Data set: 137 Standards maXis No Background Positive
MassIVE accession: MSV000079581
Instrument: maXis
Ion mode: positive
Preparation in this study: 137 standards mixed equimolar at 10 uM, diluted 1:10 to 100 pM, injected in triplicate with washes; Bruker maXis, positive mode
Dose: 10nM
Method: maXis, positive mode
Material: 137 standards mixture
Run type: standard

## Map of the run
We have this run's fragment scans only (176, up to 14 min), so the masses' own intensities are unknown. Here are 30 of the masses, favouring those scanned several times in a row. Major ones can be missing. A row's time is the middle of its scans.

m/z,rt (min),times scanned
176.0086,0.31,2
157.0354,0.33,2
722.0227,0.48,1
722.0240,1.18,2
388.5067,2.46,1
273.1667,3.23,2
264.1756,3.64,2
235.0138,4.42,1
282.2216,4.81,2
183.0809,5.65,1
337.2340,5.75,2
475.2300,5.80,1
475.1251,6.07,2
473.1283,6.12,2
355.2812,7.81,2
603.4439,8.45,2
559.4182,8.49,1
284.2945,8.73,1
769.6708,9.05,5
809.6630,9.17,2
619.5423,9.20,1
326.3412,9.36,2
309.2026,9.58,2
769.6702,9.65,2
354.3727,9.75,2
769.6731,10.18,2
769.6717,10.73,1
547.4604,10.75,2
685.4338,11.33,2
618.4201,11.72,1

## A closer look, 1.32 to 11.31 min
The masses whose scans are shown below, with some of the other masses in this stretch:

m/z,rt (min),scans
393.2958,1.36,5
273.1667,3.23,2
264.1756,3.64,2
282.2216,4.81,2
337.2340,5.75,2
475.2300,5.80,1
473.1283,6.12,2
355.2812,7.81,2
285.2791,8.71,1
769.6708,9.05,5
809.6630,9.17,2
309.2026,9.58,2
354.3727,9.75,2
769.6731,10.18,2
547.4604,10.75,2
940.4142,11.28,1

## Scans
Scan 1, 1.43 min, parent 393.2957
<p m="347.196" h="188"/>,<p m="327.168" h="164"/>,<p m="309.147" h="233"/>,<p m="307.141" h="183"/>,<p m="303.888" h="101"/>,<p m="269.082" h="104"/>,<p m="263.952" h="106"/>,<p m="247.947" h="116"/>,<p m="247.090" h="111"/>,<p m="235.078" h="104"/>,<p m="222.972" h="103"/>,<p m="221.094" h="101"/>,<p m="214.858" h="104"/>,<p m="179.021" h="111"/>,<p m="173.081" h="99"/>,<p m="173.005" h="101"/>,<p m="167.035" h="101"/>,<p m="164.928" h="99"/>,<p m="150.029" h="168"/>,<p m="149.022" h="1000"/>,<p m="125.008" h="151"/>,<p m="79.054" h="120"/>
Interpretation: Small ions: 150.029 C6H4N3O2+, 79.054 C6H7+.

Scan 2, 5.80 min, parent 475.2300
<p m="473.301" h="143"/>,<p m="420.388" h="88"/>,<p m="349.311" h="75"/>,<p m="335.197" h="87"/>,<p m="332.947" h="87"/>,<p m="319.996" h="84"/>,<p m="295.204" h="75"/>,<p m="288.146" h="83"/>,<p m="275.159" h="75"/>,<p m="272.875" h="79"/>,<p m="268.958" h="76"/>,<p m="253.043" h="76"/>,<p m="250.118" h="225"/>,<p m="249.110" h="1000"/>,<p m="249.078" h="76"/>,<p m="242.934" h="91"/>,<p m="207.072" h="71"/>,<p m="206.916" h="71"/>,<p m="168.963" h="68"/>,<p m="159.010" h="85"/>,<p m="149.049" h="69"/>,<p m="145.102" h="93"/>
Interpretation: Best ion formula, uncertain: C24H36NaO8+.
Assigned peaks:
  m/z 249.110 C12H18NaO4+
  m/z 335.197 C21H28NaO2+

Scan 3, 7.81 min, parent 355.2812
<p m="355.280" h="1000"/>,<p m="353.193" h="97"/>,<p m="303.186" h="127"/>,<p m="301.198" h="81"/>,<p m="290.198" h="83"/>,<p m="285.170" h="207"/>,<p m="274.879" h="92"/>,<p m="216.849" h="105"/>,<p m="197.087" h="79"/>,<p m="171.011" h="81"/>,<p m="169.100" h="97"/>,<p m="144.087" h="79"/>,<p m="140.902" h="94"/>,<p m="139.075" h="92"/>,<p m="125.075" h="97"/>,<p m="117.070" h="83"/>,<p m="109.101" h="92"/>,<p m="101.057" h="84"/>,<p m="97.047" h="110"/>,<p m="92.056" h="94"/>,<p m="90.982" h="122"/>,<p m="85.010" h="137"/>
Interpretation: Small ions: 117.070 C9H9+, 109.101 C8H13+.

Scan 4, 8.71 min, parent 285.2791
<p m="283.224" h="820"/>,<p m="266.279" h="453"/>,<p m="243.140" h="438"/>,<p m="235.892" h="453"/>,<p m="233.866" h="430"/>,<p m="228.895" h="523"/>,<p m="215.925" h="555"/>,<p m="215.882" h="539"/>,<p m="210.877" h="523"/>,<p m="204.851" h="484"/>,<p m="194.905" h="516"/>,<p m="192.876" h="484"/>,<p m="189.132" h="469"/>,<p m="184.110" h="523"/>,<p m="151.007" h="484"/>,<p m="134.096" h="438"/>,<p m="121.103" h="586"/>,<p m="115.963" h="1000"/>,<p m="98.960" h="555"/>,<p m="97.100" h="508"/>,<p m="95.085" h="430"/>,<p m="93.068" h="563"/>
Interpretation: Best ion formula, uncertain: C18H37O2+. Much of the strong signal is not assigned to this ion.

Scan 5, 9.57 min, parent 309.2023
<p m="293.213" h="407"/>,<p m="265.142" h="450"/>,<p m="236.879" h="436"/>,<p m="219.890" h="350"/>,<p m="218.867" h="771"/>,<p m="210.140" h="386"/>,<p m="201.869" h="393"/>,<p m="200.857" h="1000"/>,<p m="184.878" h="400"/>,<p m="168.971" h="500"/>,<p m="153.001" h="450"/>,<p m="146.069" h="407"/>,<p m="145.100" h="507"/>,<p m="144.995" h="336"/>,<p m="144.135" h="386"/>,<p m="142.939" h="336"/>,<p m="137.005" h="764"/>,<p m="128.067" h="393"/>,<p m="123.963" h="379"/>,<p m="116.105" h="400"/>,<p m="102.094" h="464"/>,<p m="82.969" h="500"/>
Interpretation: No confident match or formula.

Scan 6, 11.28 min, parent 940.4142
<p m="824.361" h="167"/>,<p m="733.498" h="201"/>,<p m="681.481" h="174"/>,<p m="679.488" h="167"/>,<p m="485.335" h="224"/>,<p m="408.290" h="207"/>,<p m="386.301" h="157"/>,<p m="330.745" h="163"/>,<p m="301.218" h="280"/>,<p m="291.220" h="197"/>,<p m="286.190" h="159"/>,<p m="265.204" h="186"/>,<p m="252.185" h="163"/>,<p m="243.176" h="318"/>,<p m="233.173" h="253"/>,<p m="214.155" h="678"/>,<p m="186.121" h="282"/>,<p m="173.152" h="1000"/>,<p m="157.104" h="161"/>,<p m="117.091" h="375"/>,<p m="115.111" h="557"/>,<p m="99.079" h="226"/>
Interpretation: Small ions: 117.091 C6H13O2+.

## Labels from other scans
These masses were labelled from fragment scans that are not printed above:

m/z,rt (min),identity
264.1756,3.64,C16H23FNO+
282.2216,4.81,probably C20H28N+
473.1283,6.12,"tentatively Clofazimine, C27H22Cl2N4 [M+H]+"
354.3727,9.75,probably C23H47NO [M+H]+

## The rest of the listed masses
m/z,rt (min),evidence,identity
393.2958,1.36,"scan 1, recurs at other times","no label (perhaps background, or a peak's tail)"
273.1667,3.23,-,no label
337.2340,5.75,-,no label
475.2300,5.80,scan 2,tentatively C24H36NaO8+
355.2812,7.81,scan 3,no label
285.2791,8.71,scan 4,tentatively C18H37O2+ (the spectrum may be mixed)
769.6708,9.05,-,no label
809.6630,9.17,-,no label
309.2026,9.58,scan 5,no label
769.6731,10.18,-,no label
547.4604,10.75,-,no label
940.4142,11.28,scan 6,no label